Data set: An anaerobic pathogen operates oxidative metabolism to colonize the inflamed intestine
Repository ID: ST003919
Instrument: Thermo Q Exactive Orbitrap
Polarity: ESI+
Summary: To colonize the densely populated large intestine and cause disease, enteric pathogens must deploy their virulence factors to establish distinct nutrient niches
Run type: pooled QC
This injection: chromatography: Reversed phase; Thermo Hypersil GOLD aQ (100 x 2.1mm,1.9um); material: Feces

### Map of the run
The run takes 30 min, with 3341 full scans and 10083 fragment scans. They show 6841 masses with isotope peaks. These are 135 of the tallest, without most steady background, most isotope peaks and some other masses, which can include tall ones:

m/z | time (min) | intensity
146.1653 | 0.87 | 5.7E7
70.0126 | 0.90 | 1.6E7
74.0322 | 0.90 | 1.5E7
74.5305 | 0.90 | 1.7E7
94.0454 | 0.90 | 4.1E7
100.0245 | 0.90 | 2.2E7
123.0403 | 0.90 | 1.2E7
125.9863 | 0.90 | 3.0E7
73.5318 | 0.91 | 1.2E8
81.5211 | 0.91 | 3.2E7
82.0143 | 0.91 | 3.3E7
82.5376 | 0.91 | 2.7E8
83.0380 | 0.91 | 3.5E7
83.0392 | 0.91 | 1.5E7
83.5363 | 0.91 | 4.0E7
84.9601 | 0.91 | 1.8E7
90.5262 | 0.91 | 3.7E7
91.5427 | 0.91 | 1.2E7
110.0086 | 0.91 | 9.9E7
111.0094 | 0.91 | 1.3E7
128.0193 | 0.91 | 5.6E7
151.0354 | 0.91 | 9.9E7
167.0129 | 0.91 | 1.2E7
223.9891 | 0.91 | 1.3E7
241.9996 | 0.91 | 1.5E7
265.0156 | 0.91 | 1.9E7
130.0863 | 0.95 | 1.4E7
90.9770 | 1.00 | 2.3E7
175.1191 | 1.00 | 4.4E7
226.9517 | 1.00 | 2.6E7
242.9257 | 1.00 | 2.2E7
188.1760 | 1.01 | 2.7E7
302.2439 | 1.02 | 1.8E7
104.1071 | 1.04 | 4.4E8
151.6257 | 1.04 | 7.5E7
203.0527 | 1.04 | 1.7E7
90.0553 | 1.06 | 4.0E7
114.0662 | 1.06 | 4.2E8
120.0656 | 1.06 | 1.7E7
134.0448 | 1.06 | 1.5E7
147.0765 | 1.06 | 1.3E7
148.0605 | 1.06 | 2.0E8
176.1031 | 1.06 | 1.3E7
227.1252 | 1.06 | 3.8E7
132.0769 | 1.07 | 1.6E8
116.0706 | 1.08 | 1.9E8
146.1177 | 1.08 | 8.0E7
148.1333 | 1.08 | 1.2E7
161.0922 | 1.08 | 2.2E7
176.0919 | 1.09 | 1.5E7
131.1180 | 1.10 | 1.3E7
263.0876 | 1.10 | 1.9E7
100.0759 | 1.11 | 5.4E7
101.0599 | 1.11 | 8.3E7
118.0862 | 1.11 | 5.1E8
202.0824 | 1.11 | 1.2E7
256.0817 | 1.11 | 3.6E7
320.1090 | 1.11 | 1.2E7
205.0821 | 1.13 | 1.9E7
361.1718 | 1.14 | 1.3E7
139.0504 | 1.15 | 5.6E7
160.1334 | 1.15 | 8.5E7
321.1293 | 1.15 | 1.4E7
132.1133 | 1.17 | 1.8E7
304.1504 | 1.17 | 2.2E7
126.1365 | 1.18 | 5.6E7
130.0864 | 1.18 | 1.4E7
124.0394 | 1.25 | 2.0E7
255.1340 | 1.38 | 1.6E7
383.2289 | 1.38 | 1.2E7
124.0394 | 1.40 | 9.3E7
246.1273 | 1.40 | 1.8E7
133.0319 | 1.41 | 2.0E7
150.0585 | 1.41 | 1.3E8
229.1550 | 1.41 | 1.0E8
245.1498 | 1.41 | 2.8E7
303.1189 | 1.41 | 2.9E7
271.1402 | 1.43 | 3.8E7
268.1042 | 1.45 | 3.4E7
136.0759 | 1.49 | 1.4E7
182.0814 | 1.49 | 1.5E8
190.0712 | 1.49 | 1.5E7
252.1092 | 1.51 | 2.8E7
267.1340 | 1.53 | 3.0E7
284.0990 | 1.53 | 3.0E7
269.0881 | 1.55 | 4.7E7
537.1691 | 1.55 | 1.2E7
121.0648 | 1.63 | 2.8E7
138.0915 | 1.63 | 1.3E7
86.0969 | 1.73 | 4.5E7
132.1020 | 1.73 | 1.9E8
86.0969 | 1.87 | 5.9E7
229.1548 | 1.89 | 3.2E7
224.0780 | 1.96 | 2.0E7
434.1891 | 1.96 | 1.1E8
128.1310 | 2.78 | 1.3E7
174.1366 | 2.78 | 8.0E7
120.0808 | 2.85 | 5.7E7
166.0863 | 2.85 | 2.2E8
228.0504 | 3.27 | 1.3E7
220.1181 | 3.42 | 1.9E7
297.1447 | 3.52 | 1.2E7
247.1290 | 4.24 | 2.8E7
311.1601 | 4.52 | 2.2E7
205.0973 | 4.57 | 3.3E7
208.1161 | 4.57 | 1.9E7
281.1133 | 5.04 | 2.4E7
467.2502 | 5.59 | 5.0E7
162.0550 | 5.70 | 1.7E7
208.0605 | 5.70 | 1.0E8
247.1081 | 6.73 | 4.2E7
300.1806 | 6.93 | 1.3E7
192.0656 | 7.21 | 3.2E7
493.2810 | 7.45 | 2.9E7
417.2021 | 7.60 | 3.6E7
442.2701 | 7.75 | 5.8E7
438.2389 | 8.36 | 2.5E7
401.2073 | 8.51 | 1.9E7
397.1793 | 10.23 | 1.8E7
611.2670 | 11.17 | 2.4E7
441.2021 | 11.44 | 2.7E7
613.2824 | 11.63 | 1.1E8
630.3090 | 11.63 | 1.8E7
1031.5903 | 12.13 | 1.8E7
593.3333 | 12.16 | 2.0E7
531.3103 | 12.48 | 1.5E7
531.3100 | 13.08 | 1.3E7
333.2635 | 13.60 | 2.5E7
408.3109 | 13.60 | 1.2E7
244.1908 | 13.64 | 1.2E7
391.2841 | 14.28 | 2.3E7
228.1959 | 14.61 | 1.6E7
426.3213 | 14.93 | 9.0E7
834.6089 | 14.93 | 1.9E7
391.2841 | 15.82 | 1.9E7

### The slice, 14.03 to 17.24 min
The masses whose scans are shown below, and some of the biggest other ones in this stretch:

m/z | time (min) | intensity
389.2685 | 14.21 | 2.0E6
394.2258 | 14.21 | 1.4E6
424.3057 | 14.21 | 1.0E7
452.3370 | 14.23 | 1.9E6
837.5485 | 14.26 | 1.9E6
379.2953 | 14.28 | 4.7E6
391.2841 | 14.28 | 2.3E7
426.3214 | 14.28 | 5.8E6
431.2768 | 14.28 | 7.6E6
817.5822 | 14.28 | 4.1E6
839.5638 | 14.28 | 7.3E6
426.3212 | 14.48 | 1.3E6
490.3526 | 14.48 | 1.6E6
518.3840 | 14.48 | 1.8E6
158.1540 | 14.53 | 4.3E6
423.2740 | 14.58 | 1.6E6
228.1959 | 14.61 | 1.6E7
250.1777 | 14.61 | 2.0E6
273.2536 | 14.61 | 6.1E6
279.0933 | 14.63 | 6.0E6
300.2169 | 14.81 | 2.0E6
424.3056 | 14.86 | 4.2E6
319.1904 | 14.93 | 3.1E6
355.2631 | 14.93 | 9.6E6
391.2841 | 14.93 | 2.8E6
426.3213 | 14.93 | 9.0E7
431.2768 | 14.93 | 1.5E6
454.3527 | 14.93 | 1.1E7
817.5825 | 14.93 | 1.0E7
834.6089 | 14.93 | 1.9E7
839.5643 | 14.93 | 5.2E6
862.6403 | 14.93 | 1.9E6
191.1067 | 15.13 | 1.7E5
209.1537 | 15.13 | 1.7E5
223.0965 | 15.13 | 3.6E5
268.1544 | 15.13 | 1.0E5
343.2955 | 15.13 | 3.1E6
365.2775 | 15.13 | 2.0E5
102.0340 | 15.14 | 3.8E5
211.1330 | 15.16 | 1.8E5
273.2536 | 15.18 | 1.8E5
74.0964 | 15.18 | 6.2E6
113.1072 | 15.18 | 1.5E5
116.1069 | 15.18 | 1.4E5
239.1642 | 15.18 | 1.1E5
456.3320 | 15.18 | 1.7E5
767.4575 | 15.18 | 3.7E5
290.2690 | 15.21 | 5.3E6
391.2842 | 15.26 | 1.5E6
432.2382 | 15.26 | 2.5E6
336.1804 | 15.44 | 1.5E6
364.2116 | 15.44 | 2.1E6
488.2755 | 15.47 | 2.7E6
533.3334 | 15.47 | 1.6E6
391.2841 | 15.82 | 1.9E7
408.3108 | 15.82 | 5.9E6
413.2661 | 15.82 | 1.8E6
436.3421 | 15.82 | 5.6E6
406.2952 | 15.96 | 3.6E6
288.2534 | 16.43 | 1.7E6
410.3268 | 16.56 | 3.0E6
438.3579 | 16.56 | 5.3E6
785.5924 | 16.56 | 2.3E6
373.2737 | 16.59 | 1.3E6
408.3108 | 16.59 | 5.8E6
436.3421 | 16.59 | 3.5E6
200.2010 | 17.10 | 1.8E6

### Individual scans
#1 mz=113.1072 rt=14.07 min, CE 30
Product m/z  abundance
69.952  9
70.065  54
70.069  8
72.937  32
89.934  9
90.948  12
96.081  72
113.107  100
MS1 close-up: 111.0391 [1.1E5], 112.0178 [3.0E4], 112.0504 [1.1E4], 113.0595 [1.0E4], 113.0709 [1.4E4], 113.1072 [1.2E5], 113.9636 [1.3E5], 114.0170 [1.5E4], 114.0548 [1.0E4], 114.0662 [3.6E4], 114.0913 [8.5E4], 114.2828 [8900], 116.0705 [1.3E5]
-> Composition C6H13N2+; not identified further. This scan alone may not settle the call.
Peak formulas, by exact mass: 70.065: C4H8N+ loss of C2H5N; 96.081: C6H10N+ loss of NH3; 113.107: precursor

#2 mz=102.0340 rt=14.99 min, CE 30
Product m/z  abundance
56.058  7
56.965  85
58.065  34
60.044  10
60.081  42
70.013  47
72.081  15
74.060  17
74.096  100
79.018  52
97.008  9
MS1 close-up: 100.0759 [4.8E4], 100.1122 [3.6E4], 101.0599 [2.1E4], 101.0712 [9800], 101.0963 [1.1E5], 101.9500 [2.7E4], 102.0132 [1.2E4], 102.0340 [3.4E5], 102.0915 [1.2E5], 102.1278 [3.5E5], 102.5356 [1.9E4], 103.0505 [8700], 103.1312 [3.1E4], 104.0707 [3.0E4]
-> Formula: undetermined. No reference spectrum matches. The spectrum may be mixed.

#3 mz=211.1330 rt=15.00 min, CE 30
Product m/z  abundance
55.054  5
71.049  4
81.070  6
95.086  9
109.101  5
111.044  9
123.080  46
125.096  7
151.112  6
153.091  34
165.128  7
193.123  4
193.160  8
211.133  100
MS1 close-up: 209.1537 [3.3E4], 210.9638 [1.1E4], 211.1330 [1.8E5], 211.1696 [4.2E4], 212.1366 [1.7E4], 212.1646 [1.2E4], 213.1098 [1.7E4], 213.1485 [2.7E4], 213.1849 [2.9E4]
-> Composition C12H19O3+; not identified further.
Peak formulas, by exact mass: 55.054: C4H7+; 71.049: C4H7O+; 81.070: C6H9+; 95.086: C7H11+; 109.101: C8H13+; 111.044: C6H7O2+; 123.080: C8H11O+ loss of C4H8O2; 125.096: C8H13O+ loss of C4H6O2; 151.112: C10H15O+ loss of C2H4O2; 153.091: C9H13O2+ loss of C3H6O; 165.128: C11H17O+ loss of CH2O2; 193.123: C12H17O2+ loss of H2O; 211.133: precursor

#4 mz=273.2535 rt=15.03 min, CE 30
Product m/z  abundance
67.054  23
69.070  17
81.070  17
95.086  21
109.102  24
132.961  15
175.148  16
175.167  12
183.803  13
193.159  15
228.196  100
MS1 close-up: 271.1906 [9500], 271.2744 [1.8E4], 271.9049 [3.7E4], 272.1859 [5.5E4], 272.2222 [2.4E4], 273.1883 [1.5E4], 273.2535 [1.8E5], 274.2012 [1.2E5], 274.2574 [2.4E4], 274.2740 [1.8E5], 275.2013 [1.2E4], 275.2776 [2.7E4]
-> Precursor loses C2H7N to 228.196. Ranked ion formulas (unconfirmed): C15H33N2O2+ 0.60. Top candidate: [M+H]+ of C15H32N2O2. Under C15H33N2O2+: fragments: 228.196 C13H26NO2+, 109.102 C8H13+, 95.086 C7H11+, 81.070 C6H9+, 69.070 C5H9+, 67.054 C5H7+. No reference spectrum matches.

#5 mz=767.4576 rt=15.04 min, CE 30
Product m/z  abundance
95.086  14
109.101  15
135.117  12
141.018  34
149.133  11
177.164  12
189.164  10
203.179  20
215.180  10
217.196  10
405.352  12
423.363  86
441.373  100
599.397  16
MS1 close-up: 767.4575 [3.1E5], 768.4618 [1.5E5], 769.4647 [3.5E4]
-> Likely Soyasaponin IV, CC1(C)CC(O)C2(C)CCC3(C)C(=CCC4C5(C)CCC(OC6OC(C(=O)O)C(O)C(O)C6OC6OCC(O)C(O)C6O)C(C)(CO)C5CCC43C)C2C1 or a close isomer (C41H66O13, [M+H]+).
Structure candidates for C41H66O13 [M+H]+, most likely first: Soyasaponin IV, CC1(C)CC(O)C2(C)CCC3(C)C(=CCC4C5(C)CCC(OC6OC(C(=O)O)C(O)C(O)C6OC6OCC(O)C(O)C6O)C(C)(CO)C5CCC43C)C2C1, p=0.30; CC1(C)CC(O)C2(C)CCC3(C)C(=CCC4C5(C)CCC(OC6OC(C(=O)O)C(O)C(O)C6OC6OC(CO)C(O)C6O)C(C)(CO)C5CCC43C)C2C1, p=0.05; none of these, p=0.65
Peak formulas, by exact mass: 95.086: C7H11+; 109.101: C8H13+; 135.117: C10H15+; 141.018: C6H5O4+; 149.133: C11H17+; 177.164: C13H21+; 189.164: C14H21+; 203.179: C15H23+; 215.180: C16H23+; 217.196: C16H25+; 405.352: C30H45+; 423.363: C30H47O+; 441.373: C30H49O2+; 599.397: C36H55O7+

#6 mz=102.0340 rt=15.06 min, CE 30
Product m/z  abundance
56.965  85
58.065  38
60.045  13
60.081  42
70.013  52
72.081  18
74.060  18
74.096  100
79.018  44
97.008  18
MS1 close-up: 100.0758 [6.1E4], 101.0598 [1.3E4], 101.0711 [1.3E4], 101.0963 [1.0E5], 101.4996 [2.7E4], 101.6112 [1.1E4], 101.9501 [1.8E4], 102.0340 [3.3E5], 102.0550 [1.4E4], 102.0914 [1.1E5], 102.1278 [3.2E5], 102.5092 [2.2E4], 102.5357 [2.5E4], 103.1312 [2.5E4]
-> Formula: undetermined. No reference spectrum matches. The spectrum may be mixed.

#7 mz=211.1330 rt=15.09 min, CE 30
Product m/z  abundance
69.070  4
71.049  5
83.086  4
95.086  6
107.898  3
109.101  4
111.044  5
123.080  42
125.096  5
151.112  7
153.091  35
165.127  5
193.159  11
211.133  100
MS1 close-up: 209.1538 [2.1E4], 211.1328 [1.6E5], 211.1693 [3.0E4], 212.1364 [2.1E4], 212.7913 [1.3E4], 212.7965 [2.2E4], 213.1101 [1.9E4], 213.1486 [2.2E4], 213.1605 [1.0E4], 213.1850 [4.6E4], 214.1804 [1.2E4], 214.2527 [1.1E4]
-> Composition C12H19O3+; not identified further.
Peak formulas, by exact mass: 69.070: C5H9+; 71.049: C4H7O+; 83.086: C6H11+; 95.086: C7H11+; 109.101: C8H13+; 111.044: C6H7O2+; 123.080: C8H11O+ loss of C4H8O2; 125.096: C8H13O+ loss of C4H6O2; 151.112: C10H15O+ loss of C2H4O2; 153.091: C9H13O2+ loss of C3H6O; 165.127: C11H17O+ loss of CH2O2; 211.133: precursor

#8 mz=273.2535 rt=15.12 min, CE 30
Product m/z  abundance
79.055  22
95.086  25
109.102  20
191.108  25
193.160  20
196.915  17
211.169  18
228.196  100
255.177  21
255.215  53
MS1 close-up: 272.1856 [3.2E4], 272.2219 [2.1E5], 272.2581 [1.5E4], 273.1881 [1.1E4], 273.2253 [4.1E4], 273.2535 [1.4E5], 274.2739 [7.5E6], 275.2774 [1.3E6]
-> Precursor loses C2H7N to 228.196. Formula: undetermined. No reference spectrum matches.

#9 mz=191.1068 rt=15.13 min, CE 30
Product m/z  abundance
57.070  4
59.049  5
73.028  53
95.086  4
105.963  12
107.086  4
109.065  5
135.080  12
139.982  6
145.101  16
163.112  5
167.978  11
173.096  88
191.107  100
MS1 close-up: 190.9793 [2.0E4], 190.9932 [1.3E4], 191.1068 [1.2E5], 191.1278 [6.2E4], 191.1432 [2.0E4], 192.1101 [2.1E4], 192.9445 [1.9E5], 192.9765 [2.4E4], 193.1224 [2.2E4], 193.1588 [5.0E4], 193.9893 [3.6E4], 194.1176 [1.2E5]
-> Composition C12H15O2+; not identified further.
Peak formulas, by exact mass: 57.070: C4H9+; 59.049: C3H7O+; 73.028: C3H5O2+; 95.086: C7H11+ loss of C5H4O2; 107.086: C8H11+ loss of C4H4O2; 109.065: C7H9O+ loss of C5H6O; 135.080: C9H11O+ loss of C3H4O; 145.101: C11H13+ loss of CH2O2; 163.112: C11H15O+ loss of CO; 173.096: C12H13O+ loss of H2O; 191.107: precursor

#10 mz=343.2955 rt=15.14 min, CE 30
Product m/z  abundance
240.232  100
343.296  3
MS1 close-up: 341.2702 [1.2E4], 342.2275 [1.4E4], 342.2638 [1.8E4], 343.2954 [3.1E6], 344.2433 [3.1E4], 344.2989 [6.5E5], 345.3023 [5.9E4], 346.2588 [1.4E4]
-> Composition C19H39N2O3+; not identified further. Class: Carboxylic acids and derivatives.
Peak formulas, by exact mass: 240.232: C15H30NO+; 343.296: precursor

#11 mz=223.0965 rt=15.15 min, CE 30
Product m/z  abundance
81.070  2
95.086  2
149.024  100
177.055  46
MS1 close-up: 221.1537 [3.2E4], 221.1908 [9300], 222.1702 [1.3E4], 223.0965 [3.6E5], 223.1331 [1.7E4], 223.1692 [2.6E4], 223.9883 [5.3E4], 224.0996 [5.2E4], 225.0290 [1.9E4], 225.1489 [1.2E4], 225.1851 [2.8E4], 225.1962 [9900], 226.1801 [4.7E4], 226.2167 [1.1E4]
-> C12H14O4, seen as [M+H]+; assigned to Diethyl phthalate, CCOC(=O)c1ccccc1C(=O)OCC. Class: Benzene and substituted derivatives.
Structure candidates for C12H14O4 [M+H]+, most likely first: Diethyl phthalate, CCOC(=O)c1ccccc1C(=O)OCC, p=0.93; none of these, p=0.07
Peak formulas, by exact mass: 149.024: C8H5O3+ loss of C4H10O; 177.055: C10H9O3+ loss of C2H6O

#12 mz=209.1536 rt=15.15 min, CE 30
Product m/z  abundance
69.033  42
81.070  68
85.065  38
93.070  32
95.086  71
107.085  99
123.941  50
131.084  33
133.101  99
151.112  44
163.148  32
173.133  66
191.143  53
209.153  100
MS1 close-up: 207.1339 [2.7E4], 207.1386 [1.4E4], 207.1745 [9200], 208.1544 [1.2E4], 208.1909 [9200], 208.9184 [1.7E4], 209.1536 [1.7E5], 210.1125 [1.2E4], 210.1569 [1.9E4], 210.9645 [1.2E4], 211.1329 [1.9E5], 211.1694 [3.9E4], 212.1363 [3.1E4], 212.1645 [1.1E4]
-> Composition C13H21O2+; not identified further.
Peak formulas, by exact mass: 69.033: C4H5O+; 81.070: C6H9+; 85.065: C5H9O+; 93.070: C7H9+; 95.086: C7H11+; 107.085: C8H11+; 133.101: C10H13+ loss of C3H8O2; 151.112: C10H15O+ loss of C3H6O; 163.148: C12H19+ loss of CH2O2; 173.133: C13H17+ loss of 2 H2O; 191.143: C13H19O+ loss of H2O; 209.153: precursor

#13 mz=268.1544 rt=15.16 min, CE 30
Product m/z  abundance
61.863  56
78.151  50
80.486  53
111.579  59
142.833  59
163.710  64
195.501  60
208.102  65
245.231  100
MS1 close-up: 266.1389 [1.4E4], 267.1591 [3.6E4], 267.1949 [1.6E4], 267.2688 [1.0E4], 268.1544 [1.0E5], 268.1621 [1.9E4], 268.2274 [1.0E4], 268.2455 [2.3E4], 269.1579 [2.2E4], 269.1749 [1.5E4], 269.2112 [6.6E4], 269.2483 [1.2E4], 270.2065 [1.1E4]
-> Ion formula probably C14H22NO4+. Some main peaks are unassigned, so the spectrum may be mixed.

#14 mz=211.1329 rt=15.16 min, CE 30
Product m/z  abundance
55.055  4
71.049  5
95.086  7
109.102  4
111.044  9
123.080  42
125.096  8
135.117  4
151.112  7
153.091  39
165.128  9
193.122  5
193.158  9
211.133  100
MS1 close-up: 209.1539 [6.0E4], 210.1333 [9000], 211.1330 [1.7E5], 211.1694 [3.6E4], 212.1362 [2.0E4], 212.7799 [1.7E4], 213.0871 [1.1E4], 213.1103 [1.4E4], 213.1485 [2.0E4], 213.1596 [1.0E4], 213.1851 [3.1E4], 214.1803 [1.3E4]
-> Composition C12H19O3+; not identified further.
Peak formulas, by exact mass: 55.055: C4H7+; 71.049: C4H7O+; 95.086: C7H11+; 109.102: C8H13+; 111.044: C6H7O2+; 123.080: C8H11O+ loss of C4H8O2; 125.096: C8H13O+ loss of C4H6O2; 135.117: C10H15+ loss of C2H4O3; 151.112: C10H15O+ loss of C2H4O2; 153.091: C9H13O2+ loss of C3H6O; 165.128: C11H17O+ loss of CH2O2; 193.122: C12H17O2+ loss of H2O; 211.133: precursor

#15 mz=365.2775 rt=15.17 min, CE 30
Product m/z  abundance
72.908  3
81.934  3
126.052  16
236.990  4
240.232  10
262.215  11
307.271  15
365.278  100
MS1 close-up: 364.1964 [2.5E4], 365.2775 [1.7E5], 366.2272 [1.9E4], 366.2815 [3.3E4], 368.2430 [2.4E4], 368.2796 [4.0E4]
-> Lauramidopropyl betaine, CCCCCCCCCCCC(=O)NCCC[N+](C)(C)CC(=O)[O-] or a close isomer (C19H38N2O3, [M+Na]+). Class: Carboxylic acids and derivatives.
Peak formulas, by exact mass: 126.052: C4H9NNaO2+; 240.232: C15H30NO+; 262.215: C15H29NNaO+; 307.271: C17H36N2NaO+ loss of C2H2O2; 365.278: precursor

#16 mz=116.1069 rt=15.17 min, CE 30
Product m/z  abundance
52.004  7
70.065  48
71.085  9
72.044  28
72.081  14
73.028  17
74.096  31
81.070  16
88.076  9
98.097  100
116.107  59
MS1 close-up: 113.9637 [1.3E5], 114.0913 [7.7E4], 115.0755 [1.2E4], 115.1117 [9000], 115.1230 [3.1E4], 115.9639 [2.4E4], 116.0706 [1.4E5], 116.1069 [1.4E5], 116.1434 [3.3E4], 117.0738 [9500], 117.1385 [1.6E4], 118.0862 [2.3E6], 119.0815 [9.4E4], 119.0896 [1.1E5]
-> Composition C6H14NO+; not identified further.
Peak formulas, by exact mass: 70.065: C4H8N+ loss of C2H6O; 71.085: C5H11+ loss of CH3NO; 72.044: C3H6NO+ loss of C3H8; 72.081: C4H10N+ loss of C2H4O; 74.096: C4H12N+ loss of C2H2O; 81.070: C6H9+ loss of H2O + NH3; 88.076: C4H10NO+ loss of C2H4; 98.097: C6H12N+ loss of H2O; 116.107: precursor

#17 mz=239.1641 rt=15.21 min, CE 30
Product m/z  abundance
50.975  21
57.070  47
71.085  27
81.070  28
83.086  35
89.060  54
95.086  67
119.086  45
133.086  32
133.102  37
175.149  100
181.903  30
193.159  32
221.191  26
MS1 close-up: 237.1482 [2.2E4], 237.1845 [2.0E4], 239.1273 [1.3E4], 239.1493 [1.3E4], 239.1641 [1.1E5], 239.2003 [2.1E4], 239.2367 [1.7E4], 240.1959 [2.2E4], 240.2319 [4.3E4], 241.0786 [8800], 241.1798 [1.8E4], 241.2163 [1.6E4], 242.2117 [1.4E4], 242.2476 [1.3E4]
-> Composition C14H23O3+; not identified further.
Peak formulas, by exact mass: 57.070: C4H9+; 71.085: C5H11+; 81.070: C6H9+; 83.086: C6H11+; 95.086: C7H11+; 119.086: C9H11+; 133.102: C10H13+; 175.149: C13H19+ loss of CH2O2 + H2O; 193.159: C13H21O+ loss of CH2O2

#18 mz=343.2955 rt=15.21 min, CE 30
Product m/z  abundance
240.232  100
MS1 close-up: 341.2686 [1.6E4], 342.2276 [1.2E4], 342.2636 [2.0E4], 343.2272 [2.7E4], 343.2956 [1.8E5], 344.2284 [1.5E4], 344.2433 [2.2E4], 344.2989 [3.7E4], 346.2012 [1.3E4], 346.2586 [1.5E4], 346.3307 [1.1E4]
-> Elutes with scan 15, and together they fit one molecule, C19H38N2O3, as [M+Na]+ there and [M+H]+ here. So this ion is probably C19H39N2O3+.
Peak formulas, by exact mass: 240.232: C15H30NO+

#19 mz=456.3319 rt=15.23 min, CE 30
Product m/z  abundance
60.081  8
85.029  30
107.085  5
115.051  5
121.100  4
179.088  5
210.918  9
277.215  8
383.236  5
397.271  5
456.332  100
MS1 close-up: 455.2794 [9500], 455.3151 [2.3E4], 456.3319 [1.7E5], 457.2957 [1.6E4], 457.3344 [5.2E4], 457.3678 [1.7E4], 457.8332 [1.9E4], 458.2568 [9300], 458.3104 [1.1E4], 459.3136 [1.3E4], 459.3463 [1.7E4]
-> [M+H]+ of CAR 18:2;O2, C25H45NO6 (rule-based lipid annotation). The places of the oxygens and of any double bond are not determined.
Peak formulas, by exact mass: 60.081: C3H10N+; 85.029: C4H5O2+; 107.085: C8H11+; 456.332: precursor

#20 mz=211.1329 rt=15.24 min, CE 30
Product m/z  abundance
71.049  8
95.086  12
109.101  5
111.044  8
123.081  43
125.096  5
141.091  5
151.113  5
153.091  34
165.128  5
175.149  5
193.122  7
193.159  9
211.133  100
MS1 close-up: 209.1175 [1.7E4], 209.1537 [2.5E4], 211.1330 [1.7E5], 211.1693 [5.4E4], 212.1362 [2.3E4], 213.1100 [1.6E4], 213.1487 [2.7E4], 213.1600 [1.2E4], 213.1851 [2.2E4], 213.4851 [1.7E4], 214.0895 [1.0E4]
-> Composition C12H19O3+; not identified further.
Peak formulas, by exact mass: 71.049: C4H7O+; 95.086: C7H11+; 109.101: C8H13+; 111.044: C6H7O2+; 123.081: C8H11O+ loss of C4H8O2; 125.096: C8H13O+ loss of C4H6O2; 141.091: C8H13O2+ loss of C4H6O; 151.113: C10H15O+ loss of C2H4O2; 153.091: C9H13O2+ loss of C3H6O; 165.128: C11H17O+ loss of CH2O2; 193.122: C12H17O2+ loss of H2O; 211.133: precursor

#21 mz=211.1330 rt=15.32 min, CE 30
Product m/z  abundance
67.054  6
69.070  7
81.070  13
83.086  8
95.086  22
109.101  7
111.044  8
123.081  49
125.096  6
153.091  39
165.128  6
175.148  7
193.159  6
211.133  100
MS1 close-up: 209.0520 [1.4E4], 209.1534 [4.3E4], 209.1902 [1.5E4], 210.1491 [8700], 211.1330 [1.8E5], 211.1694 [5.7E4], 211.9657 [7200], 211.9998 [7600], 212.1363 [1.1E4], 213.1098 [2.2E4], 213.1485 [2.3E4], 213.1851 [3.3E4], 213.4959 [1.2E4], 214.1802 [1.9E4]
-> Composition C12H19O3+; not identified further.
Peak formulas, by exact mass: 67.054: C5H7+; 69.070: C5H9+; 81.070: C6H9+; 83.086: C6H11+; 95.086: C7H11+; 109.101: C8H13+; 111.044: C6H7O2+; 123.081: C8H11O+ loss of C4H8O2; 125.096: C8H13O+ loss of C4H6O2; 153.091: C9H13O2+ loss of C3H6O; 165.128: C11H17O+ loss of CH2O2; 211.133: precursor

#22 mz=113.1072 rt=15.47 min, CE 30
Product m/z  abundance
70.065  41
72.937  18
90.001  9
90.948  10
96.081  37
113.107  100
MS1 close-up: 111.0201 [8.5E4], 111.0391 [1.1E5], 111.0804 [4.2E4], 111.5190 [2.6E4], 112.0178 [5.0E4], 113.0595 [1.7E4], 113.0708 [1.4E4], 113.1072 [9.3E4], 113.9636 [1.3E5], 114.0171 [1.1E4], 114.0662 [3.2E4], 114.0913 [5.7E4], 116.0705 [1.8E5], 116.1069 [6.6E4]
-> Composition C6H13N2+; not identified further.
Peak formulas, by exact mass: 70.065: C4H8N+ loss of C2H5N; 96.081: C6H10N+ loss of NH3; 113.107: precursor

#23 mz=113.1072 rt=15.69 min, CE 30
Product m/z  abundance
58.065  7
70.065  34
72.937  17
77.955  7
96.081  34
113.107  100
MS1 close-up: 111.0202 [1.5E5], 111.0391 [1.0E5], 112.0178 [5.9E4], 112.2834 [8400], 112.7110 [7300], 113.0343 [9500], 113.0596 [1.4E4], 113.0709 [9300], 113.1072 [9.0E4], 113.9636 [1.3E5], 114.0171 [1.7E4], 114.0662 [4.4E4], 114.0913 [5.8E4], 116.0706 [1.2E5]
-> Likely formula C6H12N2 ([M+H]+, ion C6H13N2+).
Peak formulas, by exact mass: 58.065: C3H8N+ loss of C3H5N; 70.065: C4H8N+ loss of C2H5N; 96.081: C6H10N+ loss of NH3; 113.107: precursor

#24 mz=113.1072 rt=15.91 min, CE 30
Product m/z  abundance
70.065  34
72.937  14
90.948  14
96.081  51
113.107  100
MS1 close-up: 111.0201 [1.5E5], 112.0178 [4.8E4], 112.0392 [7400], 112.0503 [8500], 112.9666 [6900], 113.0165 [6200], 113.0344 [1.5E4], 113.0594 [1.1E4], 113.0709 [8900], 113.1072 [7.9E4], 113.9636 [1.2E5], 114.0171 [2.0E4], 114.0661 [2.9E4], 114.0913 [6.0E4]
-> Composition C6H13N2+; not identified further.
Peak formulas, by exact mass: 70.065: C4H8N+ loss of C2H5N; 96.081: C6H10N+ loss of NH3; 113.107: precursor

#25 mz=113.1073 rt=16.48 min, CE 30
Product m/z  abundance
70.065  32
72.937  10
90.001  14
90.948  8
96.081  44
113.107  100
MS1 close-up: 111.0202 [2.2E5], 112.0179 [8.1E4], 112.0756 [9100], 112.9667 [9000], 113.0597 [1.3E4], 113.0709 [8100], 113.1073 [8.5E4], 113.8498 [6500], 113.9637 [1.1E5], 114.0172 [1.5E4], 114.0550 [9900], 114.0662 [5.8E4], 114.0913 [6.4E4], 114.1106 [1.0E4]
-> Composition C6H13N2+; not identified further.
Peak formulas, by exact mass: 70.065: C4H8N+ loss of C2H5N; 96.081: C6H10N+ loss of NH3; 113.107: precursor

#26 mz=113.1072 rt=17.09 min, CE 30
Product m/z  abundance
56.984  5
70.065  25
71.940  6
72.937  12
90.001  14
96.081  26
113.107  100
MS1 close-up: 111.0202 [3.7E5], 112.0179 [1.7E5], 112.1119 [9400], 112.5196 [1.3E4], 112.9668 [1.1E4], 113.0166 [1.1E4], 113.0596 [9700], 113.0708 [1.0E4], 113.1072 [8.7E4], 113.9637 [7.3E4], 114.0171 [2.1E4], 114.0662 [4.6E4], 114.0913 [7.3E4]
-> Composition C6H13N2+; not identified further.
Peak formulas, by exact mass: 70.065: C4H8N+ loss of C2H5N; 96.081: C6H10N+ loss of NH3; 113.107: precursor

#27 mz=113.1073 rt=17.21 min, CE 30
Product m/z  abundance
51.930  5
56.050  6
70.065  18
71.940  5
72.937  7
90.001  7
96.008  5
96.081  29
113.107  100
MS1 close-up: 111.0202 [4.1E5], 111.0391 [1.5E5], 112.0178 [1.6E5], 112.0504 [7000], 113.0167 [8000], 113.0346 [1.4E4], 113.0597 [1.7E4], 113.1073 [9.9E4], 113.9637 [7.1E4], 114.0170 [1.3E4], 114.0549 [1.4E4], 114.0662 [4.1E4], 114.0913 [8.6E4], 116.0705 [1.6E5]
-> Likely formula C6H12N2 ([M+H]+, ion C6H13N2+).
Peak formulas, by exact mass: 56.050: C3H6N+ loss of C3H7N; 70.065: C4H8N+ loss of C2H5N; 96.081: C6H10N+ loss of NH3; 113.107: precursor

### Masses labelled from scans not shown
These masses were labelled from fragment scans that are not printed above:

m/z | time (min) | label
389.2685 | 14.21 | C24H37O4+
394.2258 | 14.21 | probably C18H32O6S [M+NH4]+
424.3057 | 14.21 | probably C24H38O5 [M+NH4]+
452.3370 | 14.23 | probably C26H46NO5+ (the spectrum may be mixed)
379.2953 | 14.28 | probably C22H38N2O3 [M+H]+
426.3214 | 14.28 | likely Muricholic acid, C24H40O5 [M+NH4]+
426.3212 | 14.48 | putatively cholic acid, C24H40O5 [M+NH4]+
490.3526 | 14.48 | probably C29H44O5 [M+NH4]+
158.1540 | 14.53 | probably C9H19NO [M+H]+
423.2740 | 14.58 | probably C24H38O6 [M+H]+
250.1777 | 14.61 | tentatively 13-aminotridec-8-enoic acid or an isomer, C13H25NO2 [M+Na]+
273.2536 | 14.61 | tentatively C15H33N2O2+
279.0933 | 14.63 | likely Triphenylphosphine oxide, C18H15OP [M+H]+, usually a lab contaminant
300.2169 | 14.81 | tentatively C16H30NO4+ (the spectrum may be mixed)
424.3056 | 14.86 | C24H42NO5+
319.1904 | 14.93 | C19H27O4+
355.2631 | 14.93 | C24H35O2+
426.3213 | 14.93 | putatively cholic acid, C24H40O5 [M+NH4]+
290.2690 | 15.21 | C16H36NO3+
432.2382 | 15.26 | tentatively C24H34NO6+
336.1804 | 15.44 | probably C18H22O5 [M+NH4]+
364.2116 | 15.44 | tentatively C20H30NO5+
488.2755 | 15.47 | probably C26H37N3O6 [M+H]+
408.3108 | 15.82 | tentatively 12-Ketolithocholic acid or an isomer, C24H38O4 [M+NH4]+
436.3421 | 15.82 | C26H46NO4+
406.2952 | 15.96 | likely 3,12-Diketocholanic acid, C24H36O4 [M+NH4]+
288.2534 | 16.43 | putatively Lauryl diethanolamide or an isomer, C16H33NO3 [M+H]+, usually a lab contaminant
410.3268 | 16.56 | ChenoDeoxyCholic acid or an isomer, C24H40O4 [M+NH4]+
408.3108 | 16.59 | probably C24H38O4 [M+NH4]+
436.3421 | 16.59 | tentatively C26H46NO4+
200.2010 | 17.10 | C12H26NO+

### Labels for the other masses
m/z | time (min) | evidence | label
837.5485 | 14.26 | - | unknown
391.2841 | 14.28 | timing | probably [M+H-H2O]+ of the molecule that gives 426.3214 (likely Muricholic acid)
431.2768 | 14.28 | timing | probably [M+Na]+ of the molecule that gives 426.3214 (likely Muricholic acid)
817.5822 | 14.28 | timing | probably [2M+H]+ of the molecule that gives 426.3214 (likely Muricholic acid)
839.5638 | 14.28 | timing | probably [2M+Na]+ of the molecule that gives 426.3214 (likely Muricholic acid)
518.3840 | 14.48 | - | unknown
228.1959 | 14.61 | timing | probably [M+H]+ of the molecule that gives 250.1777 (tentatively 13-aminotridec-8-enoic acid or an isomer)
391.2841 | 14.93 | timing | probably [M+H-H2O]+ of the molecule that gives 426.3213 (putatively cholic acid)
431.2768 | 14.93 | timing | probably [M+Na]+ of the molecule that gives 426.3213 (putatively cholic acid)
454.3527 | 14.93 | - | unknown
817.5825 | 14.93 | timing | probably [2M+H]+ of the molecule that gives 426.3213 (putatively cholic acid)
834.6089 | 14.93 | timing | probably [2M+NH4]+ of the molecule that gives 426.3213 (putatively cholic acid)
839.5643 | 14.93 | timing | probably [2M+Na]+ of the molecule that gives 426.3213 (putatively cholic acid)
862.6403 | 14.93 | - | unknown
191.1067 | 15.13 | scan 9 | C12H15O2+
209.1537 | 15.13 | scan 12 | C13H21O2+
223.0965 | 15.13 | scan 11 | Diethyl phthalate, C12H14O4 [M+H]+, usually a lab contaminant
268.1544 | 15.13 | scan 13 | tentatively C14H22NO4+ (the spectrum may be mixed)
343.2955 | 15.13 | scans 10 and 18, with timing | probably [M+H]+ of the molecule that gives 365.2775 (Lauramidopropyl betaine or an isomer), usually a lab contaminant
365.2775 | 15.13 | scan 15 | Lauramidopropyl betaine or an isomer, C19H38N2O3 [M+Na]+, usually a lab contaminant
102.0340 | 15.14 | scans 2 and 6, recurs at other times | unknown (perhaps background, or a peak's tail)
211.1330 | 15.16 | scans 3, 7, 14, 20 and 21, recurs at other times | C12H19O3+ (perhaps background, or a peak's tail)
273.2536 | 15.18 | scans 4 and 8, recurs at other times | unknown (perhaps background, or a peak's tail)
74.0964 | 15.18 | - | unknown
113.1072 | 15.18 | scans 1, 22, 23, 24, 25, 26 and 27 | probably C6H12N2 [M+H]+
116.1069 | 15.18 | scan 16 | C6H14NO+
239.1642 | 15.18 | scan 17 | C14H23O3+
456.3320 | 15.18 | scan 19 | CAR 18:2;O2, C25H45NO6 [M+H]+
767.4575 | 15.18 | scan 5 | likely Soyasaponin IV or an isomer, C41H66O13 [M+H]+
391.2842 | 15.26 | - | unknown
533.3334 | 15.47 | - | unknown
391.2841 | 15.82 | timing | probably [M+H]+ of the molecule that gives 408.3108 (tentatively 12-Ketolithocholic acid or an isomer)
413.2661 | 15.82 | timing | probably [M+Na]+ of the molecule that gives 408.3108 (tentatively 12-Ketolithocholic acid or an isomer)
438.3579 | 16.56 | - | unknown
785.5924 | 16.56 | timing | probably [2M+H]+ of the molecule that gives 410.3268 (ChenoDeoxyCholic acid or an isomer)
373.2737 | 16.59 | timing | probably [M+H-H2O]+ of the molecule that gives 408.3108 (C24H38O4)

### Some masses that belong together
- At 14.28 min, 5 masses probably come from one molecule, likely Muricholic acid (C24H40O5): 426.3214 [M+NH4]+, 431.2768 [M+Na]+, 391.2841 [M+H-H2O]+, 817.5822 [2M+H]+ and 839.5638 [2M+Na]+.
- At 14.61 min, 2 masses probably come from one molecule, tentatively 13-aminotridec-8-enoic acid or an isomer (C13H25NO2): 250.1777 [M+Na]+ and 228.1959 [M+H]+.
- At 14.93 min, 6 masses probably come from one molecule, putatively cholic acid (C24H40O5): 426.3213 [M+NH4]+, 431.2768 [M+Na]+, 391.2841 [M+H-H2O]+, 817.5825 [2M+H]+, 839.5643 [2M+Na]+ and 834.6089 [2M+NH4]+.
- At 15.13 min, 2 masses probably come from one molecule, Lauramidopropyl betaine or an isomer (C19H38N2O3), usually a lab contaminant: 365.2775 [M+Na]+ and 343.2955 [M+H]+.
- At 15.82 min, 3 masses probably come from one molecule, tentatively 12-Ketolithocholic acid or an isomer (C24H38O4): 408.3108 [M+NH4]+, 391.2841 [M+H]+ and 413.2661 [M+Na]+.
- At 16.56 min, 2 masses probably come from one molecule, ChenoDeoxyCholic acid or an isomer (C24H40O4): 410.3268 [M+NH4]+ and 785.5924 [2M+H]+.
- At 16.59 min, 2 masses probably come from one molecule, C24H38O4: 408.3108 [M+NH4]+ and 373.2737 [M+H-H2O]+.